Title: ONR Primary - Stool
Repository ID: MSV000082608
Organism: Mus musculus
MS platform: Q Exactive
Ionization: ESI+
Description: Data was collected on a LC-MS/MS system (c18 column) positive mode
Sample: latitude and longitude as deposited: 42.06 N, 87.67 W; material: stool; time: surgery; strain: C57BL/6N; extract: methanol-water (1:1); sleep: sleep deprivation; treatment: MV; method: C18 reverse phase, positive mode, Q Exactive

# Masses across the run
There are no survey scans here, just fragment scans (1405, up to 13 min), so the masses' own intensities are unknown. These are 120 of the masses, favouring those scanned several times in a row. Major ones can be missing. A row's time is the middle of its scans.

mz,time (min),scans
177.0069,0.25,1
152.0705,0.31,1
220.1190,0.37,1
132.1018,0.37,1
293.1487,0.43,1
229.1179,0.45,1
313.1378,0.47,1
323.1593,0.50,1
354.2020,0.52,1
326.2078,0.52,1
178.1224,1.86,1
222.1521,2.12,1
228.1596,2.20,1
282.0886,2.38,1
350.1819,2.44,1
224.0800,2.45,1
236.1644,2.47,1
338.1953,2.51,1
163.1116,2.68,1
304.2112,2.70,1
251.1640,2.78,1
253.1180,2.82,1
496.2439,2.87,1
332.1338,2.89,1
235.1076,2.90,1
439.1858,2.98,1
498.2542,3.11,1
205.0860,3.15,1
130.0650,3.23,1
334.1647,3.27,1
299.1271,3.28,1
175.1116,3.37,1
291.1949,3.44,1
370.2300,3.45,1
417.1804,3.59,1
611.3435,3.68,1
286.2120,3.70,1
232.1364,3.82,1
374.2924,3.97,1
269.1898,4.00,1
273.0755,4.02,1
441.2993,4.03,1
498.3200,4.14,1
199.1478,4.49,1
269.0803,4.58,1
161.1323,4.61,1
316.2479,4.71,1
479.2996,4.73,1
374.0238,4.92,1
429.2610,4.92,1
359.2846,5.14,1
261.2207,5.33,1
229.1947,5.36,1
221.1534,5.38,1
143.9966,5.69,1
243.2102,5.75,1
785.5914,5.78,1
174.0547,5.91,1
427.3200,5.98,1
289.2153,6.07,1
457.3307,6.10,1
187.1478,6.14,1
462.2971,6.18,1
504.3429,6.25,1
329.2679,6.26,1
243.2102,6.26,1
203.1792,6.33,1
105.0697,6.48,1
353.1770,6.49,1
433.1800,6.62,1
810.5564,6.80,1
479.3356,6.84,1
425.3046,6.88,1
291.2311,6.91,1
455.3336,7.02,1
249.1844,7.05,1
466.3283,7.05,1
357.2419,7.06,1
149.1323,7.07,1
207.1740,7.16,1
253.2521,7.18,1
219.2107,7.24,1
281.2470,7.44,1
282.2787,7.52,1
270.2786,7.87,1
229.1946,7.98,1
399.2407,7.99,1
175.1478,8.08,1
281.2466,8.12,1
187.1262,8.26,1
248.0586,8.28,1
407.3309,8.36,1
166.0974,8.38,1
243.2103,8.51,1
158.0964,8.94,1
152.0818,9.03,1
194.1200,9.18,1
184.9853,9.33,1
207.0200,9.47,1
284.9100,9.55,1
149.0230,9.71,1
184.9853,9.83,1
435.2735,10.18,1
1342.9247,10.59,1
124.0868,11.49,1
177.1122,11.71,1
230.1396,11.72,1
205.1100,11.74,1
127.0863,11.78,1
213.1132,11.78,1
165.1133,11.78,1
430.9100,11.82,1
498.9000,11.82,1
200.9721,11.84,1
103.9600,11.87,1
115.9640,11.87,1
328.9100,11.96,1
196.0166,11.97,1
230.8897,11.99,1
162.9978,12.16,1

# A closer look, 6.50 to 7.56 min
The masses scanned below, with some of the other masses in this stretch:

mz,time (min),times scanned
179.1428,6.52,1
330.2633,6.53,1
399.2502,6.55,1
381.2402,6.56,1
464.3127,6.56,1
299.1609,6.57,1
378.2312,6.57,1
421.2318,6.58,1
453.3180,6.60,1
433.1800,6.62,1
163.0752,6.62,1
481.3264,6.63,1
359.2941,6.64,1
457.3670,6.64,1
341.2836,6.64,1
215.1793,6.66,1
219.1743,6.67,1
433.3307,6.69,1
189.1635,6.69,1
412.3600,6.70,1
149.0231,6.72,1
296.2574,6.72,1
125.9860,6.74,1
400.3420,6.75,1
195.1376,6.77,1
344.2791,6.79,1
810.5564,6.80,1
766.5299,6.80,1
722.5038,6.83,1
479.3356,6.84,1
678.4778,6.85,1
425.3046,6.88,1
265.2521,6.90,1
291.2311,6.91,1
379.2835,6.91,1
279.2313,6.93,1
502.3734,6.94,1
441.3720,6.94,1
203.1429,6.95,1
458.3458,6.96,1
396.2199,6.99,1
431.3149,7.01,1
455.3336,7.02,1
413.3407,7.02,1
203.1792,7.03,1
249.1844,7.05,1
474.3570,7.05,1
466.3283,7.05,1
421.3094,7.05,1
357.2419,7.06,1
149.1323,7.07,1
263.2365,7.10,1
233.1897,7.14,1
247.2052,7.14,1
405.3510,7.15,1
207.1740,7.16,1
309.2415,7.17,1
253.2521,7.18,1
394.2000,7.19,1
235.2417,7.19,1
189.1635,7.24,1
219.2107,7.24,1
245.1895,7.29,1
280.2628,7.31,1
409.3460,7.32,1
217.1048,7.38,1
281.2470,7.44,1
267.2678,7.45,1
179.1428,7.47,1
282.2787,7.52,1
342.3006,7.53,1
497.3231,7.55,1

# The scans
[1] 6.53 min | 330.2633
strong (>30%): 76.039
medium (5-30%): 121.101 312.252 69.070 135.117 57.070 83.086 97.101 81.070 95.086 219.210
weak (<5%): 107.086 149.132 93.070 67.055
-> Level 2: 3-hydroxyhexadecanoyl glycine | C18H35NO4 | [M+H]+ | CCCCCCCCCCCCCC(O)CC(=O)NCC(=O)O Chain isomers are possible. Belongs to Organic acids and derivatives > Carboxylic acids and derivatives.
Peaks:
- 57.070 C4H9+
- 67.055 C5H7+
- 69.070 C5H9+
- 76.039 C2H6NO2+
- 81.070 C6H9+
- 83.086 C6H11+
- 93.070 C7H9+
- 95.086 C7H11+
- 97.101 C7H13+
- 107.086 C8H11+
- 121.101 C9H13+
- 135.117 C10H15+
- 149.132 C11H17+
- 219.210 C16H27+
- 312.252 C18H34NO3+

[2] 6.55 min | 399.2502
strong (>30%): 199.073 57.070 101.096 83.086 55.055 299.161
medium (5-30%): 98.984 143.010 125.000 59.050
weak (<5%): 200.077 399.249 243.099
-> Tri(butoxyethyl)phosphate, CCCCOCCOP(=O)(OCCOCCCC)OCCOCCCC; C18H39O7P, [M+H]+. No standard was run.
Peaks:
- 55.055 C4H7+
- 57.070 C4H9+
- 59.050 C3H7O+
- 83.086 C6H11+
- 98.984 H4O4P+
- 101.096 C6H13O+
- 125.000 C2H6O4P+
- 143.010 C2H8O5P+
- 199.073 C6H16O5P+
- 299.161 C12H28O6P+
- 399.249 C18H40O7P+ precursor
Chance of each structure for C18H39O7P [M+H]+:
- Tri(butoxyethyl)phosphate, CCCCOCCOP(=O)(OCCOCCCC)OCCOCCCC, p=97%
- none of these, p=3%

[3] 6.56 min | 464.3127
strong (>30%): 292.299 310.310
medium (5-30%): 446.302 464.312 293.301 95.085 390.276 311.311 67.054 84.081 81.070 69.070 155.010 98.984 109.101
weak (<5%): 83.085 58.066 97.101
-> Likely formula C23H46NO6P ([M+H]+, ion C23H47NO6P+). Likely class: Glycerophospholipids.
Peaks:
- 58.066 C3H8N+
- 67.054 C5H7+
- 69.070 C5H9+
- 81.070 C6H9+
- 83.085 C6H11+
- 84.081 C5H10N+
- 95.085 C7H11+
- 98.984 H4O4P+
- 109.101 C8H13+
- 155.010 C3H8O5P+
- 292.299 C20H38N+
- 310.310 C20H40NO+
- 390.276 C20H41NO4P+
- 446.302 C23H45NO5P+
- 464.312 C23H47NO6P+ precursor
Chance of each structure for C23H46NO6P [M+H]+:
- CCCCCC=CCC=CCCCCCCCCNCCOP(=O)(O)OCC(O)CO (in silico), p=13%
- none of these, p=87%

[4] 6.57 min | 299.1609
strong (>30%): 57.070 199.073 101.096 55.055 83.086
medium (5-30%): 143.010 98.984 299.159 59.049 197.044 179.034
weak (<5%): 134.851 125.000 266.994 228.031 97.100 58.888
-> [M+H]+, C12H27O6P, CCCCOCCOP(=O)(O)OCCOCCCC, Bis(2-butoxyethyl) hydrogen phosphate [level 2] A positional isomer or stereoisomer could give the same spectrum.
Peaks:
- 55.055 C4H7+
- 57.070 C4H9+
- 59.049 C3H7O+
- 83.086 C6H11+
- 98.984 H4O4P+
- 101.096 C6H13O+
- 143.010 C2H8O5P+
- 199.073 C6H16O5P+
- 299.159 C12H28O6P+ precursor

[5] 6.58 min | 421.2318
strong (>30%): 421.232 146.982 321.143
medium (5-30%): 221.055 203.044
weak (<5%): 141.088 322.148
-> Comes out with scan 2, and together they fit one molecule, C18H39O7P, as [M+H]+ there and [M+Na]+ here. That would make the ion C18H39NaO7P+.
Peaks:
- 141.088 C6H14NaO2+
- 146.982 C2H5NaO4P+
- 203.044 C6H13NaO4P+
- 221.055 C6H15NaO5P+
- 321.143 C12H27NaO6P+
- 421.232 C18H39NaO7P+ precursor
Chance of each structure for C18H39O7P [M+Na]+:
- Tri(butoxyethyl)phosphate, CCCCOCCOP(=O)(OCCOCCCC)OCCOCCCC, p=17%
- none of these, p=83%

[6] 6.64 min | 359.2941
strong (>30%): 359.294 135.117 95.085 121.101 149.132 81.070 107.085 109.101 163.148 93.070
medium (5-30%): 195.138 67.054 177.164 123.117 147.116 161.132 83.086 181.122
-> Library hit: Lithocholic acid; C24H40O3; [M+H-H2O]+; OC1CCC2(C)C(CCC3C2CCC2(C)C(C(C)CCC(=O)O)CCC32)C1. Stereochemistry is not determined. (Steroids and steroid derivatives).
Peaks:
- 67.054 C5H7+
- 81.070 C6H9+
- 83.086 C6H11+
- 93.070 C7H9+
- 95.085 C7H11+
- 107.085 C8H11+
- 109.101 C8H13+
- 121.101 C9H13+
- 123.117 C9H15+
- 135.117 C10H15+
- 147.116 C11H15+
- 149.132 C11H17+
- 161.132 C12H17+
- 163.148 C12H19+
- 177.164 C13H21+
- 181.122 C11H17O2+
- 195.138 C12H19O2+
- 359.294 C24H39O2+ precursor

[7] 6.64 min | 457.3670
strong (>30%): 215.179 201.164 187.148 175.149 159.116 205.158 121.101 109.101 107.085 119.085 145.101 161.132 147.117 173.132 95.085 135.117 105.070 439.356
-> Likely formula C30H48O3 ([M+H]+, ion C30H49O3+). Likely class: Prenol lipids.
Peaks:
- 95.085 C7H11+
- 105.070 C8H9+
- 107.085 C8H11+
- 109.101 C8H13+
- 119.085 C9H11+
- 121.101 C9H13+
- 135.117 C10H15+
- 145.101 C11H13+
- 147.117 C11H15+
- 159.116 C12H15+
- 161.132 C12H17+
- 173.132 C13H17+
- 175.149 C13H19+
- 187.148 C14H19+
- 201.164 C15H21+
- 205.158 C14H21O+
- 215.179 C16H23+
- 439.356 C30H47O2+

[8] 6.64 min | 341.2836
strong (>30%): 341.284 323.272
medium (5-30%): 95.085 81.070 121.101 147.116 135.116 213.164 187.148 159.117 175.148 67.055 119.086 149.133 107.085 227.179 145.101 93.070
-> Appears at about the same time as scan 6, and together they fit one molecule, C24H40O3, as [M+H-H2O]+ there and [M+H-2H2O]+ here. So this ion is probably C24H37O+.
Peaks:
- 67.055 C5H7+
- 81.070 C6H9+
- 93.070 C7H9+
- 95.085 C7H11+
- 107.085 C8H11+
- 119.086 C9H11+
- 121.101 C9H13+
- 135.116 C10H15+
- 145.101 C11H13+
- 147.116 C11H15+
- 149.133 C11H17+
- 159.117 C12H15+
- 175.148 C13H19+
- 187.148 C14H19+
- 213.164 C16H21+
- 227.179 C17H23+
- 323.272 C24H35+
- 341.284 C24H37O+ precursor
Chance of each structure:
- CC(CCC=O)C1CCC2C3CCC4CC(O)CCC4(C)C3=CCC12C as [M+H-H2O]+, p=4%
- CC(=O)CCCC1CCC2C3CC=C4CC(O)CCC4(C)C3CCC12C as [M+H-H2O]+, p=3%
- Lithocholic acid, CC(CCC(=O)O)C1CCC2C3CCC4CC(O)CCC4(C)C3CCC12C as [M+H-2H2O]+, p=3%
- none of these, p=90%

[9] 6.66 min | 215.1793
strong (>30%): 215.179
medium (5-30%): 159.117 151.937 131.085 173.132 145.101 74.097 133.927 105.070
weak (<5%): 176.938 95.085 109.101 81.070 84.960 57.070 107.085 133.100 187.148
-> Ion formula C16H23+; adduct and structure open.
Peaks:
- 57.070 C4H9+
- 81.070 C6H9+
- 95.085 C7H11+
- 105.070 C8H9+
- 107.085 C8H11+
- 109.101 C8H13+
- 131.085 C10H11+
- 133.100 C10H13+
- 145.101 C11H13+
- 159.117 C12H15+
- 173.132 C13H17+
- 187.148 C14H19+
- 215.179 C16H23+ precursor

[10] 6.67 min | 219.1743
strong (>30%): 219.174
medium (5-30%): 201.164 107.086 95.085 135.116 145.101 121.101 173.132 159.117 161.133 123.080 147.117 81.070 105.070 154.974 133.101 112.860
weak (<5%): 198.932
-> Ion formula C15H23O+; adduct and structure open.
Peaks:
- 81.070 C6H9+
- 95.085 C7H11+
- 105.070 C8H9+
- 107.086 C8H11+
- 121.101 C9H13+
- 123.080 C8H11O+
- 133.101 C10H13+
- 135.116 C10H15+
- 145.101 C11H13+
- 147.117 C11H15+
- 159.117 C12H15+
- 161.133 C12H17+
- 173.132 C13H17+
- 201.164 C15H21+
- 219.174 C15H23O+ precursor

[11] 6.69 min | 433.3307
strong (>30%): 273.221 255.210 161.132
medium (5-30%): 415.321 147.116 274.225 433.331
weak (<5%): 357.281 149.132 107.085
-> [M+H]+ of C27H44O4; a weak lead is Barbourgenin, CC1C2C(CC3C4CCC5CC(O)CCC5(C)C4CCC32C)OC12CCC(CO)CO2 or something close to it.
Peaks:
- 147.116 C11H15+
- 161.132 C12H17+
- 255.210 C19H27+
- 273.221 C19H29O+
- 415.321 C27H43O3+
- 433.331 C27H45O4+ precursor
Chance of each structure for C27H44O4 [M+H]+:
- Barbourgenin, CC1C2C(CC3C4CCC5CC(O)CCC5(C)C4CCC32C)OC12CCC(CO)CO2, p=5%
- CC1C2C(CC3C4CCC5CC(O)CCC5(C)C4CCC32C)OC12CCC(C)(O)CO2, p=5%
- CC1COC2(OC3CC4C5CCC6CC(O)CCC6(C)C5CCC4(C)C3C2C)C(O)C1, p=4%
- CC1COC(C2(O)OC3CC4C5CCC6CC(O)CCC6(C)C5CCC4(C)C3C2C)C1, p=3%
- none of these, p=83%

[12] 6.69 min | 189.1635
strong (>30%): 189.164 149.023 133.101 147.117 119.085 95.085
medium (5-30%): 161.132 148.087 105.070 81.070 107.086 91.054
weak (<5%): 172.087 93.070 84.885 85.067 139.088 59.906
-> Ion formula C14H21+; adduct and structure open.
Peaks:
- 81.070 C6H9+
- 91.054 C7H7+
- 93.070 C7H9+
- 95.085 C7H11+
- 105.070 C8H9+
- 107.086 C8H11+
- 119.085 C9H11+
- 133.101 C10H13+
- 147.117 C11H15+
- 161.132 C12H17+
- 189.164 C14H21+ precursor
Chance of each structure for C14H22O [M+H-H2O]+:
- C=C(C)C1CCC2(C)CCC(O)C=C2C1, p=9%
- CC1(O)CCC2C=CCC3C(C21)C3(C)C (in silico), p=3%
- CC1=CC2(C=CC(C)O2)C(C(C)C)CC1, p=3%
- none of these, p=85%

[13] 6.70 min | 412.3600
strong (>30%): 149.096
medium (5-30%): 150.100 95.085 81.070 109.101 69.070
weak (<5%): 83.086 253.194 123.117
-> Low-mass fragments fit 149.096 C10H13O+, 109.101 C8H13+, 95.085 C7H11+, 81.070 C6H9+, 69.070 C5H9+. Formula candidates: C25H50NOS+ 0.31. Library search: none.

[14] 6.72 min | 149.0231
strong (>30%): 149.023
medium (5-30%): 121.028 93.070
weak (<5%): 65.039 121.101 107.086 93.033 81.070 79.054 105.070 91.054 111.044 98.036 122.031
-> Ion formula C8H5O3+; adduct and structure open.
Peaks:
- 65.039 C5H5+
- 93.033 C6H5O+
- 121.028 C7H5O2+
- 149.023 C8H5O3+ precursor

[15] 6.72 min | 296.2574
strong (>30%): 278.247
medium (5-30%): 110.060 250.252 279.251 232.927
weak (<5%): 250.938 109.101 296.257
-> Ion formula C18H34NO2+; adduct and structure open.
Peaks:
- 110.060 C6H8NO+
- 250.252 C17H32N+
- 278.247 C18H32NO+
- 296.257 C18H34NO2+ precursor

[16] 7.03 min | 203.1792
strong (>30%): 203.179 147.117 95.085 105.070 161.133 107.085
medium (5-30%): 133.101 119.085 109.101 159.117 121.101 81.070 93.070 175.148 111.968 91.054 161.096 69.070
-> Ion formula C15H23+; adduct and structure open.
Peaks:
- 69.070 C5H9+
- 81.070 C6H9+
- 91.054 C7H7+
- 93.070 C7H9+
- 95.085 C7H11+
- 105.070 C8H9+
- 107.085 C8H11+
- 109.101 C8H13+
- 119.085 C9H11+
- 121.101 C9H13+
- 133.101 C10H13+
- 147.117 C11H15+
- 159.117 C12H15+
- 161.133 C12H17+
- 175.148 C13H19+
- 203.179 C15H23+ precursor

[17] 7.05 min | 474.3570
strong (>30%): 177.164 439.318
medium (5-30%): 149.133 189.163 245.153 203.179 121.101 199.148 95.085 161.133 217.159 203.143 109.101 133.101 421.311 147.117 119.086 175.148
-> Likely formula C29H44O4 ([M+NH4]+, ion C29H48NO4+).
Peaks:
- 95.085 C7H11+
- 109.101 C8H13+
- 119.086 C9H11+
- 121.101 C9H13+
- 133.101 C10H13+
- 147.117 C11H15+
- 149.133 C11H17+
- 161.133 C12H17+
- 175.148 C13H19+
- 177.164 C13H21+
- 189.163 C14H21+
- 199.148 C15H19+
- 203.143 C14H19O+
- 203.179 C15H23+
- 217.159 C15H21O+
- 245.153 C16H21O2+
- 421.311 C29H41O2+
Chance of each structure for C29H44O4 [M+NH4]+:
- CC(C)=CCCC1=C2C(CC3(C)C2CC(O)C2C4(C)CCC(O)C(C)C4CCC23C)OC1=O, p=18%
- CC12CCC(C(=O)O)CC1C1=CC(=O)C3C4(C)CCC(O)C(C)(C)C4CCC3(C)C1(C)CC2, p=5%
- none of these, p=77%

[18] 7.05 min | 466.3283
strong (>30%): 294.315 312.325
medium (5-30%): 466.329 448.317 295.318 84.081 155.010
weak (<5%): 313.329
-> Likely formula C23H48NO6P ([M+H]+, ion C23H49NO6P+).
Peaks:
- 84.081 C5H10N+
- 155.010 C3H8O5P+
- 294.315 C20H40N+
- 312.325 C20H42NO+
- 448.317 C23H47NO5P+
- 466.329 C23H49NO6P+ precursor
Chance of each structure for C23H48NO6P [M+H]+:
- CCCCCCCCC=CCCCCCCCCNCCOP(=O)(O)OCC(O)CO (in silico), p=9%
- none of these, p=91%

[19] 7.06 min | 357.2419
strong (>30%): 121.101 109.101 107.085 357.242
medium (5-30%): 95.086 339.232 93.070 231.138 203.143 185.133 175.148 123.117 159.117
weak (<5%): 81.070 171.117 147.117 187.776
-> Ion formula C23H33O3+; adduct and structure open.
Peaks:
- 81.070 C6H9+
- 93.070 C7H9+
- 95.086 C7H11+
- 107.085 C8H11+
- 109.101 C8H13+
- 121.101 C9H13+
- 123.117 C9H15+
- 147.117 C11H15+
- 159.117 C12H15+
- 171.117 C13H15+
- 175.148 C13H19+
- 185.133 C14H17+
- 203.143 C14H19O+
- 231.138 C15H19O2+
- 339.232 C23H31O2+
- 357.242 C23H33O3+ precursor

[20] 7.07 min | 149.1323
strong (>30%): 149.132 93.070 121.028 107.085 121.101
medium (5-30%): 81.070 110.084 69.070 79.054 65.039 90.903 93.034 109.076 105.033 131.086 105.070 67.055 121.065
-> Ion formula C11H17+; adduct and structure open.
Peaks:
- 65.039 C5H5+
- 67.055 C5H7+
- 69.070 C5H9+
- 79.054 C6H7+
- 81.070 C6H9+
- 93.070 C7H9+
- 105.070 C8H9+
- 107.085 C8H11+
- 121.101 C9H13+
- 149.132 C11H17+ precursor

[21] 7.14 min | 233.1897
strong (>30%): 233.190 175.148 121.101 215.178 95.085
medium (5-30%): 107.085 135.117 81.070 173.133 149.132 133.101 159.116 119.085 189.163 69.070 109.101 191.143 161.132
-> Ion formula C16H25O+; adduct and structure open.
Peaks:
- 69.070 C5H9+
- 81.070 C6H9+
- 95.085 C7H11+
- 107.085 C8H11+
- 109.101 C8H13+
- 119.085 C9H11+
- 121.101 C9H13+
- 133.101 C10H13+
- 135.117 C10H15+
- 149.132 C11H17+
- 159.116 C12H15+
- 161.132 C12H17+
- 173.133 C13H17+
- 175.148 C13H19+
- 189.163 C14H21+
- 191.143 C13H19O+
- 215.178 C16H23+
- 233.190 C16H25O+ precursor

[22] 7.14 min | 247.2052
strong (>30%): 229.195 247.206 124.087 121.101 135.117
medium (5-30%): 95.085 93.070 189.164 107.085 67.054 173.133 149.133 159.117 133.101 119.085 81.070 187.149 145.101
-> Ion formula C17H27O+; adduct and structure open.
Peaks:
- 67.054 C5H7+
- 81.070 C6H9+
- 93.070 C7H9+
- 95.085 C7H11+
- 107.085 C8H11+
- 119.085 C9H11+
- 121.101 C9H13+
- 133.101 C10H13+
- 135.117 C10H15+
- 145.101 C11H13+
- 149.133 C11H17+
- 159.117 C12H15+
- 173.133 C13H17+
- 187.149 C14H19+
- 189.164 C14H21+
- 229.195 C17H25+
- 247.206 C17H27O+ precursor
Chance of each structure for C17H26O [M+H]+:
- CC(=O)CC1(C)C2CC3(CC=C2C)C(C)CCC13, p=13%
- CCC=CCC=CCC=CCC=CCCC(C)=O (in silico), p=3%
- none of these, p=84%

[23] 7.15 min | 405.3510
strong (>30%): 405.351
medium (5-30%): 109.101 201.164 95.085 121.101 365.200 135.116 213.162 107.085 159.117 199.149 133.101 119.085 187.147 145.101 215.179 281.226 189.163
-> Ion formula C30H45+; adduct and structure open.
Peaks:
- 95.085 C7H11+
- 107.085 C8H11+
- 109.101 C8H13+
- 119.085 C9H11+
- 121.101 C9H13+
- 133.101 C10H13+
- 135.116 C10H15+
- 145.101 C11H13+
- 159.117 C12H15+
- 187.147 C14H19+
- 189.163 C14H21+
- 199.149 C15H19+
- 201.164 C15H21+
- 215.179 C16H23+
- 281.226 C21H29+
- 405.351 C30H45+ precursor

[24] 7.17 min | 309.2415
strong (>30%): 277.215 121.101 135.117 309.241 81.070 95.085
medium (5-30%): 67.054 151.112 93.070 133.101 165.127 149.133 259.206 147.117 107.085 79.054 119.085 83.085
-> Ion formula C19H33O3+; adduct and structure open. Likely class: Fatty Acyls.
Peaks:
- 67.054 C5H7+
- 79.054 C6H7+
- 81.070 C6H9+
- 83.085 C6H11+
- 93.070 C7H9+
- 95.085 C7H11+
- 107.085 C8H11+
- 119.085 C9H11+
- 121.101 C9H13+
- 133.101 C10H13+
- 135.117 C10H15+
- 147.117 C11H15+
- 149.133 C11H17+
- 151.112 C10H15O+
- 165.127 C11H17O+
- 259.206 C18H27O+
- 277.215 C18H29O2+
- 309.241 C19H33O3+ precursor

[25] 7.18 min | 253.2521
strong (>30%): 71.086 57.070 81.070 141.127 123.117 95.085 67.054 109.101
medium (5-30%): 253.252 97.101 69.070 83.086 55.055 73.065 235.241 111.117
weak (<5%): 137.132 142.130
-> Ion formula C17H33O+; adduct and structure open. Likely class: Fatty Acyls.
Peaks:
- 55.055 C4H7+
- 57.070 C4H9+
- 67.054 C5H7+
- 69.070 C5H9+
- 71.086 C5H11+
- 73.065 C4H9O+
- 81.070 C6H9+
- 83.086 C6H11+
- 95.085 C7H11+
- 97.101 C7H13+
- 109.101 C8H13+
- 111.117 C8H15+
- 123.117 C9H15+
- 137.132 C10H17+
- 141.127 C9H17O+
- 235.241 C17H31+
- 253.252 C17H33O+ precursor

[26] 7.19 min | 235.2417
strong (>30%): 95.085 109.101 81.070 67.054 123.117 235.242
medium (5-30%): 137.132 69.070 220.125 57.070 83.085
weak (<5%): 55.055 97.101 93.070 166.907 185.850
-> Ion formula C17H31+; adduct and structure open.
Peaks:
- 55.055 C4H7+
- 57.070 C4H9+
- 67.054 C5H7+
- 69.070 C5H9+
- 81.070 C6H9+
- 83.085 C6H11+
- 95.085 C7H11+
- 97.101 C7H13+
- 109.101 C8H13+
- 123.117 C9H15+
- 137.132 C10H17+
- 235.242 C17H31+ precursor
Chance of each structure:
- heptadeca-8,10-dien-7-ol, CCCCCCC=CC=CC(O)CCCCCC as [M+H-H2O]+, p=9%
- heptadeca-9,11-dien-8-ol, CCCCCC=CC=CC(O)CCCCCCC as [M+H-H2O]+, p=9%
- heptadeca-7,9-dien-6-ol, CCCCCCCC=CC=CC(O)CCCCC as [M+H-H2O]+, p=9%
- 3Z,6Z,9Z-Heptadecatriene, CCC=CCC=CCC=CCCCCCCC as [M+H]+, p=8%
- none of these, p=65%

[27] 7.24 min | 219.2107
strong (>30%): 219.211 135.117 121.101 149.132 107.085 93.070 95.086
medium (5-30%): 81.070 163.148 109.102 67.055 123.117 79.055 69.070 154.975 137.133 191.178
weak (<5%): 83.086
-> Ion formula C16H27+; adduct and structure open.
Peaks:
- 67.055 C5H7+
- 69.070 C5H9+
- 79.055 C6H7+
- 81.070 C6H9+
- 83.086 C6H11+
- 93.070 C7H9+
- 95.086 C7H11+
- 107.085 C8H11+
- 109.102 C8H13+
- 121.101 C9H13+
- 123.117 C9H15+
- 135.117 C10H15+
- 137.133 C10H17+
- 149.132 C11H17+
- 163.148 C12H19+
- 219.211 C16H27+ precursor

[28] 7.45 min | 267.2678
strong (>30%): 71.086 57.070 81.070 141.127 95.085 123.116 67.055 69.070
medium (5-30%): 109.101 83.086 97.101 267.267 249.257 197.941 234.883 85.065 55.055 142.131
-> Ion formula C18H35O+; adduct and structure open.
Peaks:
- 55.055 C4H7+
- 57.070 C4H9+
- 67.055 C5H7+
- 69.070 C5H9+
- 71.086 C5H11+
- 81.070 C6H9+
- 83.086 C6H11+
- 85.065 C5H9O+
- 95.085 C7H11+
- 97.101 C7H13+
- 109.101 C8H13+
- 123.116 C9H15+
- 141.127 C9H17O+
- 249.257 C18H33+
- 267.267 C18H35O+ precursor

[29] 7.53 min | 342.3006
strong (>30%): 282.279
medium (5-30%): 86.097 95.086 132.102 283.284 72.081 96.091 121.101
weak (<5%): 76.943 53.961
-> Likely formula C20H39NO3 ([M+H]+, ion C20H40NO3+).
Peaks:
- 72.081 C4H10N+
- 86.097 C5H12N+
- 95.086 C7H11+
- 121.101 C9H13+
- 132.102 C6H14NO2+
- 282.279 C18H36NO+

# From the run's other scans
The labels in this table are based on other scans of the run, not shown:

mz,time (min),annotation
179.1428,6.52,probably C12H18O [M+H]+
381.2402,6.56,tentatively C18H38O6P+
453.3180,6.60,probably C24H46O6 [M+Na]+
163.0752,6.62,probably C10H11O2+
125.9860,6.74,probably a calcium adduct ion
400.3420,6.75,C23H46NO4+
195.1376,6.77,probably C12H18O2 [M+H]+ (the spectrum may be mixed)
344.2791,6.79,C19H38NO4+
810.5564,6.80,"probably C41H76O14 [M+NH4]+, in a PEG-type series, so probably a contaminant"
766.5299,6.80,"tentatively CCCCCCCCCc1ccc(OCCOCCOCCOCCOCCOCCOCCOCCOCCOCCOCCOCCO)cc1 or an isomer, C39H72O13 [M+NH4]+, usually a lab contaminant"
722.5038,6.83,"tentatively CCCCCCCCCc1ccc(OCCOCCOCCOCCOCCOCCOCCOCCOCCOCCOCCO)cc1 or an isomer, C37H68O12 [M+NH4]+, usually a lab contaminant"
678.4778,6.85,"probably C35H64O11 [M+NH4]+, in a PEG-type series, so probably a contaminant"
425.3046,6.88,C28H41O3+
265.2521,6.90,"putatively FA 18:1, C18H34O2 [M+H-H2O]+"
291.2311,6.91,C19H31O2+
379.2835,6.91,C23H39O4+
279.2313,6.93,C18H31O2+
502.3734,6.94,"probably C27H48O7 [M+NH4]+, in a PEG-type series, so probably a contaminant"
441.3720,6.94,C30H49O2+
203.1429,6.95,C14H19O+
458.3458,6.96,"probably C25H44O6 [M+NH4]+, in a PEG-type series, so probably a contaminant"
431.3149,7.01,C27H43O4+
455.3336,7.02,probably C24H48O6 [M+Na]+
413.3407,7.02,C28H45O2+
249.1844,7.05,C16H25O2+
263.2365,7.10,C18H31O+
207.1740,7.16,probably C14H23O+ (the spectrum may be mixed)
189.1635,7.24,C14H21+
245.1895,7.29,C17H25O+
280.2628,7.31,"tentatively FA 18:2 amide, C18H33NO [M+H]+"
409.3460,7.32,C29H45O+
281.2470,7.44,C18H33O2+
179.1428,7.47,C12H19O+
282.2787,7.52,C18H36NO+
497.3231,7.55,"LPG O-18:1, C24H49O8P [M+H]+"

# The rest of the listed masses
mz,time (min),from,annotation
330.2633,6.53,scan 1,"putatively 3-hydroxyhexadecanoyl glycine or an isomer, C18H35NO4 [M+H]+"
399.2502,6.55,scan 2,"Tri(butoxyethyl)phosphate, C18H39O7P [M+H]+, usually a lab contaminant"
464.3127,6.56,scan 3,probably C23H46NO6P [M+H]+
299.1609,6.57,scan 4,"putatively Bis(2-butoxyethyl) hydrogen phosphate, C12H27O6P [M+H]+, usually a lab contaminant"
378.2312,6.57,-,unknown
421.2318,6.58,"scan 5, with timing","probably [M+Na]+ of the molecule that gives 399.2502 (Tri(butoxyethyl)phosphate), usually a lab contaminant"
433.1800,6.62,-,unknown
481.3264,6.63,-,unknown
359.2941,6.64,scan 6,"putatively Lithocholic acid, C24H40O3 [M+H-H2O]+"
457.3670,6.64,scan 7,probably C30H48O3 [M+H]+
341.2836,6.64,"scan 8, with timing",probably [M+H-2H2O]+ of the molecule that gives 359.2941 (putatively Lithocholic acid)
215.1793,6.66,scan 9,C16H23+
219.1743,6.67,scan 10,C15H23O+
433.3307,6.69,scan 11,"tentatively Barbourgenin or an isomer, C27H44O4 [M+H]+"
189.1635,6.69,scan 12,C14H21+
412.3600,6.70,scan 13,unknown
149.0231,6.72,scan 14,C8H5O3+
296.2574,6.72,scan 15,C18H34NO2+
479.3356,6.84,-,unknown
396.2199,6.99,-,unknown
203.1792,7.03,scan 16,C15H23+
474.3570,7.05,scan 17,probably C29H44O4 [M+NH4]+
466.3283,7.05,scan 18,probably C23H48NO6P [M+H]+
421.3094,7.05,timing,probably [M+H-2H2O]+ of the molecule that gives 474.3570 (C29H44O4)
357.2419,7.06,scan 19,C23H33O3+
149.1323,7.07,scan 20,C11H17+
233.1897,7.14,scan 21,C16H25O+
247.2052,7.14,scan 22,C17H27O+
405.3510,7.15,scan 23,C30H45+
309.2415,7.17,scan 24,C19H33O3+
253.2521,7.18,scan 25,C17H33O+
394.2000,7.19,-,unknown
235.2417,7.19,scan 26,C17H31+
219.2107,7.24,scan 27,C16H27+
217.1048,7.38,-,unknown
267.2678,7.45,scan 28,C18H35O+
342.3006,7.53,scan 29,probably C20H39NO3 [M+H]+

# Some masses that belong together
- At 6.55 min, 2 masses probably come from one molecule, Tri(butoxyethyl)phosphate (C18H39O7P), usually a lab contaminant: 399.2502 [M+H]+ and 421.2318 [M+Na]+.
- At 6.64 min, 2 masses probably come from one molecule, putatively Lithocholic acid (C24H40O3): 359.2941 [M+H-H2O]+ and 341.2836 [M+H-2H2O]+.
- At 7.05 min, 2 masses probably come from one molecule, C29H44O4: 474.3570 [M+NH4]+ and 421.3094 [M+H-2H2O]+.